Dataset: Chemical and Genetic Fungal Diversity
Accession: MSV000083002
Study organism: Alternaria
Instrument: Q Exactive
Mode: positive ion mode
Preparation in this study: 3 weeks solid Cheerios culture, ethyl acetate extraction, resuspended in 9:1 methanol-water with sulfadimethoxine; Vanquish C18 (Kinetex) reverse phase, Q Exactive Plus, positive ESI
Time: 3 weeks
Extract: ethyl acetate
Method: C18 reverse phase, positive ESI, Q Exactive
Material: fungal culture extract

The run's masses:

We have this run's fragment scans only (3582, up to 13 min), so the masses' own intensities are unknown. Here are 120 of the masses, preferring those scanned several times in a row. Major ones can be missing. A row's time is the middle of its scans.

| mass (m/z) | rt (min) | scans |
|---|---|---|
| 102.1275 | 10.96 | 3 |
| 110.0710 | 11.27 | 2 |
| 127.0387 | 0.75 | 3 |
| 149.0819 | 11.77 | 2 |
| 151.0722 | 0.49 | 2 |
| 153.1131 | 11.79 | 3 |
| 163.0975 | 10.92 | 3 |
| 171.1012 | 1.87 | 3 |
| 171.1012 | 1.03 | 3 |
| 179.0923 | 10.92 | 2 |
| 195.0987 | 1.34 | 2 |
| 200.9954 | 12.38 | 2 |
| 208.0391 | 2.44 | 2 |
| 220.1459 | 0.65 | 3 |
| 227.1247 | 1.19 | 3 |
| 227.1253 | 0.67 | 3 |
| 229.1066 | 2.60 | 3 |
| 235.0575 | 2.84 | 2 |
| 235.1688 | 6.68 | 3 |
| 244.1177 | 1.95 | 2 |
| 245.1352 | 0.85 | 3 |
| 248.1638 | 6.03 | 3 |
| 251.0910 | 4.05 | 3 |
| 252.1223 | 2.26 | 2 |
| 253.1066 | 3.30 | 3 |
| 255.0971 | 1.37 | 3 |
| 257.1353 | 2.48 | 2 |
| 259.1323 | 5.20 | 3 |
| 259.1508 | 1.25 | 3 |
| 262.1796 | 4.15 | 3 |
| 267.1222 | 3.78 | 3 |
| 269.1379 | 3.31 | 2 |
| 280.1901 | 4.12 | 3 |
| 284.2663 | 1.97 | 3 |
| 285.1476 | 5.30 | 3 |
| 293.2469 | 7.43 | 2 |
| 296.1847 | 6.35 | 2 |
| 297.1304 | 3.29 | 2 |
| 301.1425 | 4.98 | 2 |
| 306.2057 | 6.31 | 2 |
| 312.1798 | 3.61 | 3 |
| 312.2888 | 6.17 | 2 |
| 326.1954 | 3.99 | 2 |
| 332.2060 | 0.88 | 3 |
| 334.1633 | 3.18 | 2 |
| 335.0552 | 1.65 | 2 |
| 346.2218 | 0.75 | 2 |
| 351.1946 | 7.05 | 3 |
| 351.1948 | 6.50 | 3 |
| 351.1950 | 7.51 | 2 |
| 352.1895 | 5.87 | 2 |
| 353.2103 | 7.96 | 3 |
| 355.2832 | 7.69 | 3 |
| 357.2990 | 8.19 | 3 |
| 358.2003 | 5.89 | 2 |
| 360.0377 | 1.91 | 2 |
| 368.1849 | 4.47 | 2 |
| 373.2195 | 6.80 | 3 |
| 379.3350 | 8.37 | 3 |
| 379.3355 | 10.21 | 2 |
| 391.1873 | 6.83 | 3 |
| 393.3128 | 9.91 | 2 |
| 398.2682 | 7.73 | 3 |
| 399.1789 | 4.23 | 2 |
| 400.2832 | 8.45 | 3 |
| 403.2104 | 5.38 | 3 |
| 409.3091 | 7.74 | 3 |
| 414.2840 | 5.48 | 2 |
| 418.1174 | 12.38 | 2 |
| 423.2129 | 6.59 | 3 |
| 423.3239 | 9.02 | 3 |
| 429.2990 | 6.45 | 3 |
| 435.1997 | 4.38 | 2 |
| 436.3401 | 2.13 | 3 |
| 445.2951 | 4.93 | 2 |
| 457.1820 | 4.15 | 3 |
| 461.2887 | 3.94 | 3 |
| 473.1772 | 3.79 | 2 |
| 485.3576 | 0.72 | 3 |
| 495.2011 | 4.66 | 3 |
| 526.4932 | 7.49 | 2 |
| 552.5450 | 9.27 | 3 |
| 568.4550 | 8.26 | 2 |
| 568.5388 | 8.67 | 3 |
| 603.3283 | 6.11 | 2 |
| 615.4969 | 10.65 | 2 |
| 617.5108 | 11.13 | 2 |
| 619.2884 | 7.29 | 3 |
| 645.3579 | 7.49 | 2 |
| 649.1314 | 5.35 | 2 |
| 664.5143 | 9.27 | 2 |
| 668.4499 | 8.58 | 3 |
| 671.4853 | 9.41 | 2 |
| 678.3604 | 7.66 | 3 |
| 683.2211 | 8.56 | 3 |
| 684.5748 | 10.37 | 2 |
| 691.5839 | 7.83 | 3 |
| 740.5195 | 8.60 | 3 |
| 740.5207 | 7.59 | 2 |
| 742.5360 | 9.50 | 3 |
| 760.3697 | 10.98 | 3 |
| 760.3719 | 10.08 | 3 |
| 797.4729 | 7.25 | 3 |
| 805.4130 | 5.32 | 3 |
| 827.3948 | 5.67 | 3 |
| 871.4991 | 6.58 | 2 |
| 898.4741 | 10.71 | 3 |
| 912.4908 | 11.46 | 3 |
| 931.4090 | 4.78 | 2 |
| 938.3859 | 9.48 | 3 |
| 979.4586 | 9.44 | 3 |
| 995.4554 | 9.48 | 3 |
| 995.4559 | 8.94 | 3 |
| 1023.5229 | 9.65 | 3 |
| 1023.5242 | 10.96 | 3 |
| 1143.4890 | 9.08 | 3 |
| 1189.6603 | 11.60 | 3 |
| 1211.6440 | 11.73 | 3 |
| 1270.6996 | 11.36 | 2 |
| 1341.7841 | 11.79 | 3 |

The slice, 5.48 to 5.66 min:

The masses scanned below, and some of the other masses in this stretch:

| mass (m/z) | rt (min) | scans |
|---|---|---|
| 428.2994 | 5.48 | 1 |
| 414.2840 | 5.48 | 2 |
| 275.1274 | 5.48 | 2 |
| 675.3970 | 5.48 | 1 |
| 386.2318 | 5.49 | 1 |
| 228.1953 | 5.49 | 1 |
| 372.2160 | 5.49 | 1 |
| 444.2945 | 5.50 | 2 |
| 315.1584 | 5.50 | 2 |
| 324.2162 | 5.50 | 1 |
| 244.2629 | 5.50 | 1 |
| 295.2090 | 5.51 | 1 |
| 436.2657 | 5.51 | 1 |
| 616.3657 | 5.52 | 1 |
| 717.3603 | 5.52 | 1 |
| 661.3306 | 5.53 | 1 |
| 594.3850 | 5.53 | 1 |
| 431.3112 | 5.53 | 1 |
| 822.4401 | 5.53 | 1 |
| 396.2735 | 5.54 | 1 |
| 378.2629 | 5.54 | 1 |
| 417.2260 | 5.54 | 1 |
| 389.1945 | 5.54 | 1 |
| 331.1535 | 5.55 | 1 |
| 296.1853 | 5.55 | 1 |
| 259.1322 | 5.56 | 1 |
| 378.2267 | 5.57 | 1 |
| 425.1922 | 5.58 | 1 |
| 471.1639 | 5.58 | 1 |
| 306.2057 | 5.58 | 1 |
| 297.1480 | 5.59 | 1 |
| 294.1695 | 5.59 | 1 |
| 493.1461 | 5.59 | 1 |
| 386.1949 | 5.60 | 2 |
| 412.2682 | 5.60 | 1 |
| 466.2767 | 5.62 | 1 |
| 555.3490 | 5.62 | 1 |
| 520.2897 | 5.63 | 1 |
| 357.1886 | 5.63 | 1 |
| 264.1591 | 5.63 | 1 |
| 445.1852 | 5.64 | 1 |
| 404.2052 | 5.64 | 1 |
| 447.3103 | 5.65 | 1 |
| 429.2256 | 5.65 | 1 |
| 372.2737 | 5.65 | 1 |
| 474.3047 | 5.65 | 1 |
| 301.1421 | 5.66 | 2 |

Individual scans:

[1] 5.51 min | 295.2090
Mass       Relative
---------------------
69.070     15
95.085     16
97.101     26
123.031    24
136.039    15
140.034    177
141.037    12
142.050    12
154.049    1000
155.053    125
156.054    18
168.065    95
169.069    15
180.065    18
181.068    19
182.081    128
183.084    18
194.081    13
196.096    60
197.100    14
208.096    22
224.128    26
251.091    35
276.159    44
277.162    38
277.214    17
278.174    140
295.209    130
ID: Unassigned.

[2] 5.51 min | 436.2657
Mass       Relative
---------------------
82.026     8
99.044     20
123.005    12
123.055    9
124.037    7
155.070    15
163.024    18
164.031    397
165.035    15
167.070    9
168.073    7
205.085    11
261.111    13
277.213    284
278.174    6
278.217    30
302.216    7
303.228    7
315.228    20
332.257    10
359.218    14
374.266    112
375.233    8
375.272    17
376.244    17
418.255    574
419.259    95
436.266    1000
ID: Ion C22H39NNaO6+, likely [M+Na]+ of C22H39NO6; structure open.
Structure candidates for C22H39NO6 [M+Na]+, most likely first:
  CCCCCCC(O)CCCCCCC=CC(O)C1OC(=O)C(NC(C)=O)C1O: 50%
  other: 50%
Peak assignments:
  m/z 436.266 precursor
  m/z 418.255 C22H37NNaO5+
  m/z 374.266 C21H37NNaO3+
  m/z 277.213 C16H30NaO2+
  m/z 164.031 C6H7NNaO3+

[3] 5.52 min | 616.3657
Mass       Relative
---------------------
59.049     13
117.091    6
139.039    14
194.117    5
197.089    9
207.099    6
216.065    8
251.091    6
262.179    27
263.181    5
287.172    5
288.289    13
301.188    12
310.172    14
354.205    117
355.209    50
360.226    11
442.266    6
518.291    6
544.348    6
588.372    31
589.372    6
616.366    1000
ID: Tentative composition C30H51N5NaO7+. This scan alone may not settle the call.
Structure candidates for C30H51N5O7 [M+Na]+, most likely first:
  Destruxin B, CCC(C)C1N=C(O)C2CCCN2C(=O)C(CC(C)C)OC(=O)CCN=C(O)C(C)N(C)C(=O)C(C(C)C)N(C)C1=O: 6%
  Trichodestruxin C, CC(C)CC1OC(=O)CCNC(=O)C(C)N(C)C(=O)C(C(C)C)N(C)C(=O)C(C(C)C)NC(=O)C2C(C)CCN2C1=O: 5%
  other: 89%
Peak assignments:
  m/z 616.366 precursor
  m/z 588.372 C29H51N5NaO6+
  m/z 360.226 C18H31N3NaO3+
  m/z 354.205 C22H28NO3+
  m/z 301.188 C16H26N2NaO2+
  m/z 288.289 C17H38NO2+
  m/z 262.179 C16H24NO2+
  m/z 251.091 C13H15O5+
  m/z 216.065 C12H10NO3+
  m/z 207.099 C10H16NaO3+
  m/z 197.089 C7H14N2NaO3+
  m/z 194.117 C11H16NO2+
  m/z 139.039 C7H7O3+
  m/z 117.091 C6H13O2+
  m/z 59.049 C3H7O+

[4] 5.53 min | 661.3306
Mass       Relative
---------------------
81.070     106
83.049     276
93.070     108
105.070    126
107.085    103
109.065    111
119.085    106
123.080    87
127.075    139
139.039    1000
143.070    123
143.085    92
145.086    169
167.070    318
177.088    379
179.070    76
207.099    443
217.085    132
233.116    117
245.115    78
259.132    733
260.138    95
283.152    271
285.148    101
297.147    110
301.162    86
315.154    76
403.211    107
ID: Low-mass fragments fit 145.086 C7H13O3+, 143.085 C11H11+, 143.070 C7H11O3+, 139.039 C7H7O3+, 127.075 C7H11O2+, 123.080 C8H11O+, 119.085 C9H11+, 109.065 C7H9O+, 107.085 C8H11+, 105.070 C8H9+, 93.070 C7H9+, 83.049 C5H7O+, 81.070 C6H9+.

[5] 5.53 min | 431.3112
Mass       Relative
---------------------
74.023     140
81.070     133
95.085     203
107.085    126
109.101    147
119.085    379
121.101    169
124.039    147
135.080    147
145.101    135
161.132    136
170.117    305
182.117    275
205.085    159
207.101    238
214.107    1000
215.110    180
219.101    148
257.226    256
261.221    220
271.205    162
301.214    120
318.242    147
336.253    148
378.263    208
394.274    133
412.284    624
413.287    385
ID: Appears at about the same time as scan 2, and the two masses fit one molecule, C22H39NO6, as [M+Na]+ there and [M+NH4]+ here. That would make the ion C22H43N2O6+.
Peak assignments:
  m/z 378.263 C22H36NO4+
  m/z 336.253 C20H34NO3+
  m/z 318.242 C20H32NO2+
  m/z 271.205 C19H27O+
  m/z 257.226 C19H29+
  m/z 219.101 C13H15O3+
  m/z 214.107 C10H16NO4+
  m/z 207.101 C12H15O3+
  m/z 205.085 C12H13O3+
  m/z 182.117 C10H16NO2+
  m/z 170.117 C9H16NO2+
  m/z 161.132 C12H17+
  m/z 145.101 C11H13+
  m/z 135.080 C9H11O+
  m/z 124.039 C6H6NO2+
  m/z 121.101 C9H13+
  m/z 119.085 C9H11+
  m/z 109.101 C8H13+
  m/z 107.085 C8H11+
  m/z 95.085 C7H11+
  m/z 81.070 C6H9+
  m/z 74.023 C2H4NO2+

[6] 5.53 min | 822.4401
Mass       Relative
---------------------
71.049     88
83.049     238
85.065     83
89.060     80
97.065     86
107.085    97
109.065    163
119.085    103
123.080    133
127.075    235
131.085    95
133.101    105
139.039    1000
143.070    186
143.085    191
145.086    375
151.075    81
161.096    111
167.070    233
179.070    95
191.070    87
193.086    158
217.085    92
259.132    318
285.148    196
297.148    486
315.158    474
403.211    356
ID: Tentative composition C46H64NO12+. Another ion of the same compound would help confirm this.
Peak assignments:
  m/z 403.211 C23H31O6+
  m/z 315.158 C19H23O4+
  m/z 297.148 C19H21O3+
  m/z 285.148 C18H21O3+
  m/z 259.132 C16H19O3+
  m/z 217.085 C13H13O3+
  m/z 193.086 C11H13O3+
  m/z 191.070 C11H11O3+
  m/z 179.070 C10H11O3+
  m/z 167.070 C9H11O3+
  m/z 161.096 C11H13O+
  m/z 151.075 C9H11O2+
  m/z 145.086 C7H13O3+
  m/z 143.085 C11H11+
  m/z 143.070 C7H11O3+
  m/z 139.039 C7H7O3+
  m/z 133.101 C10H13+
  m/z 131.085 C10H11+
  m/z 127.075 C7H11O2+
  m/z 123.080 C8H11O+
  m/z 119.085 C9H11+
  m/z 109.065 C7H9O+
  m/z 107.085 C8H11+
  m/z 97.065 C6H9O+
  m/z 85.065 C5H9O+
  m/z 83.049 C5H7O+
  m/z 71.049 C4H7O+

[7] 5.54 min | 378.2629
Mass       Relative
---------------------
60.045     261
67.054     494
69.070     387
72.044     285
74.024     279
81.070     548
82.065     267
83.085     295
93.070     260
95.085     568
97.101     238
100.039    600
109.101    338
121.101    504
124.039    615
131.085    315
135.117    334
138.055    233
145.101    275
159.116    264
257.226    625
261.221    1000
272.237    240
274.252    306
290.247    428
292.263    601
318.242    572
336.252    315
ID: Composition C22H36NO4+; not identified further.
Peak assignments:
  m/z 336.252 C20H34NO3+
  m/z 318.242 C20H32NO2+
  m/z 292.263 C19H34NO+
  m/z 290.247 C19H32NO+
  m/z 274.252 C19H32N+
  m/z 272.237 C19H30N+
  m/z 261.221 C18H29O+
  m/z 257.226 C19H29+
  m/z 159.116 C12H15+
  m/z 145.101 C11H13+
  m/z 138.055 C7H8NO2+
  m/z 135.117 C10H15+
  m/z 131.085 C10H11+
  m/z 124.039 C6H6NO2+
  m/z 121.101 C9H13+
  m/z 109.101 C8H13+
  m/z 100.039 C4H6NO2+
  m/z 97.101 C7H13+
  m/z 95.085 C7H11+
  m/z 93.070 C7H9+
  m/z 83.085 C6H11+
  m/z 82.065 C5H8N+
  m/z 81.070 C6H9+
  m/z 74.024 C2H4NO2+
  m/z 72.044 C3H6NO+
  m/z 69.070 C5H9+
  m/z 67.054 C5H7+
  m/z 60.045 C2H6NO+

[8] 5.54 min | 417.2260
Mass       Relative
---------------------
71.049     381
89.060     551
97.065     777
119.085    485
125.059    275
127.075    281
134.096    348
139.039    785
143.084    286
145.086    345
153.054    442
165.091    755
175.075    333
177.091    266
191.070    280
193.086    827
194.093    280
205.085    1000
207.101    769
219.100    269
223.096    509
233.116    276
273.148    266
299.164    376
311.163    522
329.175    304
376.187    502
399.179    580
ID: Tentatively Citreoviridin D, COc1c(C)c(C=CC=CC=CC(C)=CC2(C)OC(C)C(C)(O)C2O)oc(=O)c1C or a related isomer (C24H32O6, [M+H]+). Likely class: Pyrans.
Structure candidates for C24H32O6 [M+H]+, most likely first:
  Citreoviridin D, COc1c(C)c(C=CC=CC=CC(C)=CC2(C)OC(C)C(C)(O)C2O)oc(=O)c1C: 18%
  Verrucosidin, COc1c(C)c(C2(C)OC2C(C)=CC(C)=CC2(C)OC(C)C3(C)OC23)oc(=O)c1C: 6%
  other: 76%
Peak assignments:
  m/z 376.187 C21H28O6+•
  m/z 329.175 C20H25O4+
  m/z 311.163 C20H23O3+
  m/z 299.164 C19H23O3+
  m/z 273.148 C17H21O3+
  m/z 223.096 C12H15O4+
  m/z 207.101 C12H15O3+
  m/z 205.085 C12H13O3+
  m/z 194.093 C11H14O3+•
  m/z 193.086 C11H13O3+
  m/z 191.070 C11H11O3+
  m/z 177.091 C11H13O2+
  m/z 175.075 C11H11O2+
  m/z 165.091 C10H13O2+
  m/z 153.054 C8H9O3+
  m/z 145.086 C7H13O3+
  m/z 139.039 C7H7O3+
  m/z 127.075 C7H11O2+
  m/z 125.059 C7H9O2+
  m/z 119.085 C9H11+
  m/z 97.065 C6H9O+
  m/z 71.049 C4H7O+

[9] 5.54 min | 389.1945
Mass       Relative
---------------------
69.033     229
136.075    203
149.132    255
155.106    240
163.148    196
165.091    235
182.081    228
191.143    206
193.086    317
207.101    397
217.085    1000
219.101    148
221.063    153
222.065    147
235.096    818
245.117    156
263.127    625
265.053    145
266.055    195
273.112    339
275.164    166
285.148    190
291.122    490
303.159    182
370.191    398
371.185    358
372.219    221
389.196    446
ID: Composition C22H29O6+; not identified further.
Peak assignments:
  m/z 389.196 precursor
  m/z 371.185 C22H27O5+
  m/z 303.159 C18H23O4+
  m/z 291.122 C16H19O5+
  m/z 285.148 C18H21O3+
  m/z 275.164 C17H23O3+
  m/z 273.112 C16H17O4+
  m/z 263.127 C15H19O4+
  m/z 245.117 C15H17O3+
  m/z 235.096 C13H15O4+
  m/z 219.101 C13H15O3+
  m/z 217.085 C13H13O3+
  m/z 207.101 C12H15O3+
  m/z 193.086 C11H13O3+
  m/z 191.143 C13H19O+
  m/z 165.091 C10H13O2+
  m/z 163.148 C12H19+
  m/z 155.106 C9H15O2+
  m/z 149.132 C11H17+
  m/z 69.033 C4H5O+

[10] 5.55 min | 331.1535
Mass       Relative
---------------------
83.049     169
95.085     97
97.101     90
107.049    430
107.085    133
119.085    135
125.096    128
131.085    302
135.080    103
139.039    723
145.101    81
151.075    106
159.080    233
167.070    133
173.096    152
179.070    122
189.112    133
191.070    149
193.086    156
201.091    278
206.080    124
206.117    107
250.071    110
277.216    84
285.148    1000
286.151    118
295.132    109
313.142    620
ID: Composition C19H23O5+; not identified further.
Peak assignments:
  m/z 313.142 C19H21O4+
  m/z 295.132 C19H19O3+
  m/z 285.148 C18H21O3+
  m/z 201.091 C13H13O2+
  m/z 193.086 C11H13O3+
  m/z 191.070 C11H11O3+
  m/z 189.112 C9H17O4+
  m/z 179.070 C10H11O3+
  m/z 173.096 C12H13O+
  m/z 167.070 C9H11O3+
  m/z 159.080 C11H11O+
  m/z 151.075 C9H11O2+
  m/z 145.101 C11H13+
  m/z 139.039 C7H7O3+
  m/z 135.080 C9H11O+
  m/z 131.085 C10H11+
  m/z 125.096 C8H13O+
  m/z 119.085 C9H11+
  m/z 107.085 C8H11+
  m/z 107.049 C7H7O+
  m/z 97.101 C7H13+
  m/z 95.085 C7H11+
  m/z 83.049 C5H7O+

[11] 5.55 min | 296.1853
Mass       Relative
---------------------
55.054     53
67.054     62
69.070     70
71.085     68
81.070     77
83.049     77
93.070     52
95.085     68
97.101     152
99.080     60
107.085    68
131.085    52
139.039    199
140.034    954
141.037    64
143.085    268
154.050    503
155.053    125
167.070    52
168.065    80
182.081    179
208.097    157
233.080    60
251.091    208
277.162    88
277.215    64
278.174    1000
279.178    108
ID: Composition C16H26NO4+; not identified further.
Peak assignments:
  m/z 278.174 C16H24NO3+
  m/z 208.097 C11H14NO3+
  m/z 182.081 C9H12NO3+
  m/z 168.065 C8H10NO3+
  m/z 167.070 C9H11O3+
  m/z 154.050 C7H8NO3+
  m/z 143.085 C11H11+
  m/z 140.034 C6H6NO3+
  m/z 139.039 C7H7O3+
  m/z 131.085 C10H11+
  m/z 107.085 C8H11+
  m/z 99.080 C6H11O+
  m/z 97.101 C7H13+
  m/z 95.085 C7H11+
  m/z 93.070 C7H9+
  m/z 83.049 C5H7O+
  m/z 81.070 C6H9+
  m/z 71.085 C5H11+
  m/z 69.070 C5H9+
  m/z 67.054 C5H7+
  m/z 55.054 C4H7+

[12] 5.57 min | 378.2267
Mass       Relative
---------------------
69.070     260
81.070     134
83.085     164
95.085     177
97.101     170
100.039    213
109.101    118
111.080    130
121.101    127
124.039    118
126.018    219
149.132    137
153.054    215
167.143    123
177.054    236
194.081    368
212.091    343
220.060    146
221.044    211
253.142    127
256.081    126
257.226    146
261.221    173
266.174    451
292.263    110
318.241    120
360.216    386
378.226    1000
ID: Ion C21H32NO5+, likely [M+H]+ of C21H31NO5; structure open.
Peak assignments:
  m/z 378.226 precursor
  m/z 360.216 C21H30NO4+
  m/z 266.174 C15H24NO3+
  m/z 261.221 C18H29O+
  m/z 257.226 C19H29+
  m/z 253.142 C14H21O4+
  m/z 221.044 C11H9O5+
  m/z 220.060 C11H10NO4+
  m/z 212.091 C10H14NO4+
  m/z 194.081 C10H12NO3+
  m/z 177.054 C10H9O3+
  m/z 167.143 C11H19O+
  m/z 153.054 C8H9O3+
  m/z 149.132 C11H17+
  m/z 126.018 C5H4NO3+
  m/z 124.039 C6H6NO2+
  m/z 121.101 C9H13+
  m/z 111.080 C7H11O+
  m/z 109.101 C8H13+
  m/z 100.039 C4H6NO2+
  m/z 97.101 C7H13+
  m/z 95.085 C7H11+
  m/z 83.085 C6H11+
  m/z 81.070 C6H9+
  m/z 69.070 C5H9+

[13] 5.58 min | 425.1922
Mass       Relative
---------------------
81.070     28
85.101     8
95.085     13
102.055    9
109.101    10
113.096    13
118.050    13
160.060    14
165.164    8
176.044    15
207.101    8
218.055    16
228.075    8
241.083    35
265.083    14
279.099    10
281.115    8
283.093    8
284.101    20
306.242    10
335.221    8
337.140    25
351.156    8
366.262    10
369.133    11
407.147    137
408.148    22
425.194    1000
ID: Tentative composition C23H30NaO6+.

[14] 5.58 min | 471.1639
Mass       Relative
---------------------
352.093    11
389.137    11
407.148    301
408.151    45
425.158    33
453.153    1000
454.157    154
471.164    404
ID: Tentative composition C25H27O9+.
Peak assignments:
  m/z 471.164 precursor
  m/z 453.153 C25H25O8+
  m/z 407.148 C24H23O6+

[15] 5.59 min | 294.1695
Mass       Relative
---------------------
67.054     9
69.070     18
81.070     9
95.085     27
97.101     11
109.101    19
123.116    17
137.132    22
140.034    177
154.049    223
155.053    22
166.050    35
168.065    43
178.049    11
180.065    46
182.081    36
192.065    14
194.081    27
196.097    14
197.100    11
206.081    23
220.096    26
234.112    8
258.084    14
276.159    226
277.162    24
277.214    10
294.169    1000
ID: Composition C16H24NO4+; not identified further.
Peak assignments:
  m/z 294.169 precursor
  m/z 276.159 C16H22NO3+
  m/z 220.096 C12H14NO3+
  m/z 206.081 C11H12NO3+
  m/z 196.097 C10H14NO3+
  m/z 194.081 C10H12NO3+
  m/z 192.065 C10H10NO3+
  m/z 182.081 C9H12NO3+
  m/z 180.065 C9H10NO3+
  m/z 178.049 C9H8NO3+
  m/z 168.065 C8H10NO3+
  m/z 166.050 C8H8NO3+
  m/z 154.049 C7H8NO3+
  m/z 140.034 C6H6NO3+
  m/z 137.132 C10H17+
  m/z 123.116 C9H15+
  m/z 109.101 C8H13+
  m/z 97.101 C7H13+
  m/z 95.085 C7H11+
  m/z 81.070 C6H9+
  m/z 69.070 C5H9+

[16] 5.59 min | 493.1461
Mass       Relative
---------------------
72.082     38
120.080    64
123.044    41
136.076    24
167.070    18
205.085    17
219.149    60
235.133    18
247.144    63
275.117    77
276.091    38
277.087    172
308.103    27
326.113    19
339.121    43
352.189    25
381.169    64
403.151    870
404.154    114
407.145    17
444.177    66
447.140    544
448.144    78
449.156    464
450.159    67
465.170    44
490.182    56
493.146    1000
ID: Ion C25H26NaO9+, likely [M+Na]+ of C25H26O9; structure open.
Peak assignments:
  m/z 493.146 precursor
  m/z 449.156 C24H26NaO7+
  m/z 447.140 C24H24NaO7+
  m/z 403.151 C23H24NaO5+
  m/z 381.169 C23H25O5+
  m/z 339.121 C20H19O5+
  m/z 123.044 C7H7O2+

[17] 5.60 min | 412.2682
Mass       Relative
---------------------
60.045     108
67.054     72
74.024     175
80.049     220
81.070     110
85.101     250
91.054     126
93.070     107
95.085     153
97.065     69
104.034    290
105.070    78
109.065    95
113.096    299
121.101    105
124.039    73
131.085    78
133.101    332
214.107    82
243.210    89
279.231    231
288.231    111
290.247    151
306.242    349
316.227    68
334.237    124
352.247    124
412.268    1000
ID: Composition C22H38NO6+; not identified further.
Peak assignments:
  m/z 412.268 precursor
  m/z 352.247 C20H34NO4+
  m/z 334.237 C20H32NO3+
  m/z 316.227 C20H30NO2+
  m/z 306.242 C19H32NO2+
  m/z 290.247 C19H32NO+
  m/z 288.231 C19H30NO+
  m/z 279.231 C18H31O2+
  m/z 243.210 C18H27+
  m/z 214.107 C10H16NO4+
  m/z 133.101 C10H13+
  m/z 131.085 C10H11+
  m/z 124.039 C6H6NO2+
  m/z 121.101 C9H13+
  m/z 113.096 C7H13O+
  m/z 109.065 C7H9O+
  m/z 105.070 C8H9+
  m/z 104.034 C3H6NO3+
  m/z 97.065 C6H9O+
  m/z 95.085 C7H11+
  m/z 93.070 C7H9+
  m/z 91.054 C7H7+
  m/z 85.101 C6H13+
  m/z 81.070 C6H9+
  m/z 80.049 C5H6N+
  m/z 74.024 C2H4NO2+
  m/z 67.054 C5H7+
  m/z 60.045 C2H6NO+

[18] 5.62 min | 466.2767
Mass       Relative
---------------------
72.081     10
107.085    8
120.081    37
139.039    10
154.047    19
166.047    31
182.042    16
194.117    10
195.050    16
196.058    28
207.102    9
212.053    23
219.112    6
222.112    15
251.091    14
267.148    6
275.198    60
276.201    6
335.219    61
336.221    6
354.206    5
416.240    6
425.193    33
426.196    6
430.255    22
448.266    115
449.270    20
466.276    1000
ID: Tentative composition C23H41NNaO7+.
Peak assignments:
  m/z 466.276 precursor
  m/z 448.266 C23H39NNaO6+
  m/z 335.219 C18H32NaO4+
  m/z 275.198 C16H28NaO2+
  m/z 251.091 C13H15O5+
  m/z 222.112 C12H16NO3+
  m/z 212.053 C7H11NNaO5+
  m/z 207.102 C12H15O3+
  m/z 196.058 C7H11NNaO4+
  m/z 195.050 C6H11O7+
  m/z 194.117 C11H16NO2+
  m/z 182.042 C6H9NNaO4+
  m/z 166.047 C6H9NNaO3+
  m/z 154.047 C5H9NNaO3+
  m/z 139.039 C7H7O3+
  m/z 120.081 C8H10N+
  m/z 107.085 C8H11+
  m/z 72.081 C4H10N+

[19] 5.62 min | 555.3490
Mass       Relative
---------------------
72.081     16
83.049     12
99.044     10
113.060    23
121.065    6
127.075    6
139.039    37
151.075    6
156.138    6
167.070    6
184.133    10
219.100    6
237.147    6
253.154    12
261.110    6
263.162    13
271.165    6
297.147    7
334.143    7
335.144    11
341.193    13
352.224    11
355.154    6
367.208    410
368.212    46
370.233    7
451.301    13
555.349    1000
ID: Low-mass fragments fit 139.039 C7H7O3+, 113.060 C6H9O2+.

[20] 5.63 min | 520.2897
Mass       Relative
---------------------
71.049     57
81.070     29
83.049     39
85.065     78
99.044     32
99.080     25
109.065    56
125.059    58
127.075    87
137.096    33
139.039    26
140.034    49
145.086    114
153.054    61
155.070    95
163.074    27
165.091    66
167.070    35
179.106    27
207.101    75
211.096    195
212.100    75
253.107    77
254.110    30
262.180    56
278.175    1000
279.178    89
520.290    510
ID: Candidate ion formulas, none certain: C28H42NO8+, score 0.77. Under C28H42NO8+: assigned ions: 278.175 C16H24NO3+, 262.180 C16H24NO2+, 253.107 C13H17O5+, 211.096 C11H15O4+, 207.101 C12H15O3+, 165.091 C10H13O2+, 155.070 C8H11O3+, 153.054 C8H9O3+, 145.086 C7H13O3+, 127.075 C7H11O2+, 125.059 C7H9O2+, 109.065 C7H9O+, 85.065 C5H9O+, 71.049 C4H7O+.

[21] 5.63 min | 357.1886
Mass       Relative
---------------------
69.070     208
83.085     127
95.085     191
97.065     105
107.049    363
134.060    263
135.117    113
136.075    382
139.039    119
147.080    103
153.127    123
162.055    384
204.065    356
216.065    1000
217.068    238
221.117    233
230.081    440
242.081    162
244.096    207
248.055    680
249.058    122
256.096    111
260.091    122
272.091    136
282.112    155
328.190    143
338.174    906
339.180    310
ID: Low-mass fragments fit 153.127 C10H17O+, 139.039 C7H7O3+, 136.075 C8H10NO+, 135.117 C10H15+, 107.049 C7H7O+, 97.065 C6H9O+, 95.085 C7H11+, 83.085 C6H11+, 69.070 C5H9+.

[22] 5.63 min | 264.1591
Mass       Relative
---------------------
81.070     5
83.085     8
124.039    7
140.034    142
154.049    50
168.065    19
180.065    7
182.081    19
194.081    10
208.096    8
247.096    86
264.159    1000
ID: Composition C15H22NO3+; not identified further. May be an in-source fragment.
Peak assignments:
  m/z 264.159 precursor
  m/z 208.096 C11H14NO3+
  m/z 194.081 C10H12NO3+
  m/z 182.081 C9H12NO3+
  m/z 180.065 C9H10NO3+
  m/z 168.065 C8H10NO3+
  m/z 154.049 C7H8NO3+
  m/z 140.034 C6H6NO3+
  m/z 124.039 C6H6NO2+
  m/z 83.085 C6H11+

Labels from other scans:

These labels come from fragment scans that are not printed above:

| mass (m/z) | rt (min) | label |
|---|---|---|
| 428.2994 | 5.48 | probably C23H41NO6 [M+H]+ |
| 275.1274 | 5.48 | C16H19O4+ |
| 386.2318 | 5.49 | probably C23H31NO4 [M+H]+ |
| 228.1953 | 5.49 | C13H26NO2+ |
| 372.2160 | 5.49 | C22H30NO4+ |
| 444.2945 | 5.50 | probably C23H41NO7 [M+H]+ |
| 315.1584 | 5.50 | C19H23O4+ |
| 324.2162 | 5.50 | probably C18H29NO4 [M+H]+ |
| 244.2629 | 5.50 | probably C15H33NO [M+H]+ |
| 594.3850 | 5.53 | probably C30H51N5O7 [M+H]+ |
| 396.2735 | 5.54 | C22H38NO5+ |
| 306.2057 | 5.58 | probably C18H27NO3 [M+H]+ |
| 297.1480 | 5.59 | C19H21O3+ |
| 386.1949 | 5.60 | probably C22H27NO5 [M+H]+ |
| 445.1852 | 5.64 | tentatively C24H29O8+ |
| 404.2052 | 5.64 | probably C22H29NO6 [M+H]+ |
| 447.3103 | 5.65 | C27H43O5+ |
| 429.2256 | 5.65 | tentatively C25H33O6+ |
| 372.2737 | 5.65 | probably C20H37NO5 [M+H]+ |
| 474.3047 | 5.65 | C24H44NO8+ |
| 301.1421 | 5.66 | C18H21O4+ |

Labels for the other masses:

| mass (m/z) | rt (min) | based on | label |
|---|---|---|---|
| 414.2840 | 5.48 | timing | probably [M+H]+ of the molecule that gives 436.2657 (C22H39NO6) |
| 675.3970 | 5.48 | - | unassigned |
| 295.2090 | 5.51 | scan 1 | unassigned |
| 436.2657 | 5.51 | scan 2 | probably C22H39NO6 [M+Na]+ |
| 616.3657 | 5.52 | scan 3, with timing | probably [M+Na]+ of the molecule that gives 594.3850 (C30H51N5O7) |
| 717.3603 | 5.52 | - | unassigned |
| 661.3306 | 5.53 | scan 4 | unassigned |
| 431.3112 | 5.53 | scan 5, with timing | probably [M+NH4]+ of the molecule that gives 436.2657 (C22H39NO6) |
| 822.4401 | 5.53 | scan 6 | tentatively C46H64NO12+ |
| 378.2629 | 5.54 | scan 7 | C22H36NO4+ |
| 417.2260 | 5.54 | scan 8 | tentatively Citreoviridin D or an isomer, C24H32O6 [M+H]+ |
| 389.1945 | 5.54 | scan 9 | C22H29O6+ |
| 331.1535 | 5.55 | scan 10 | C19H23O5+ |
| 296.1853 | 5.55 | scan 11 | C16H26NO4+ |
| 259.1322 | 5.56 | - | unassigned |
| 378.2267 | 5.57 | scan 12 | probably C21H31NO5 [M+H]+ |
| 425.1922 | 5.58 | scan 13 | tentatively C23H30NaO6+ |
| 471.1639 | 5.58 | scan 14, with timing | probably [M+H]+ of the molecule that gives 493.1461 (C25H26O9) |
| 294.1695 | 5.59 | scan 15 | C16H24NO4+ |
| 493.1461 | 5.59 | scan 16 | probably C25H26O9 [M+Na]+ |
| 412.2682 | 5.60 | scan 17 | C22H38NO6+ |
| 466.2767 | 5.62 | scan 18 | tentatively C23H41NNaO7+ |
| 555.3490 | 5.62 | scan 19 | unassigned |
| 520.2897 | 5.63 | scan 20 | unassigned |
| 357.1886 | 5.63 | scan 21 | unassigned |
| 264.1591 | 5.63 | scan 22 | C15H22NO3+ |

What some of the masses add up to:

- At 5.51 min, 3 masses probably come from one molecule, C22H39NO6: 436.2657 [M+Na]+, 414.2840 [M+H]+ and 431.3112 [M+NH4]+.
- At 5.53 min, 2 masses probably come from one molecule, C30H51N5O7: 594.3850 [M+H]+ and 616.3657 [M+Na]+.
- At 5.59 min, 2 masses probably come from one molecule, C25H26O9: 493.1461 [M+Na]+ and 471.1639 [M+H]+.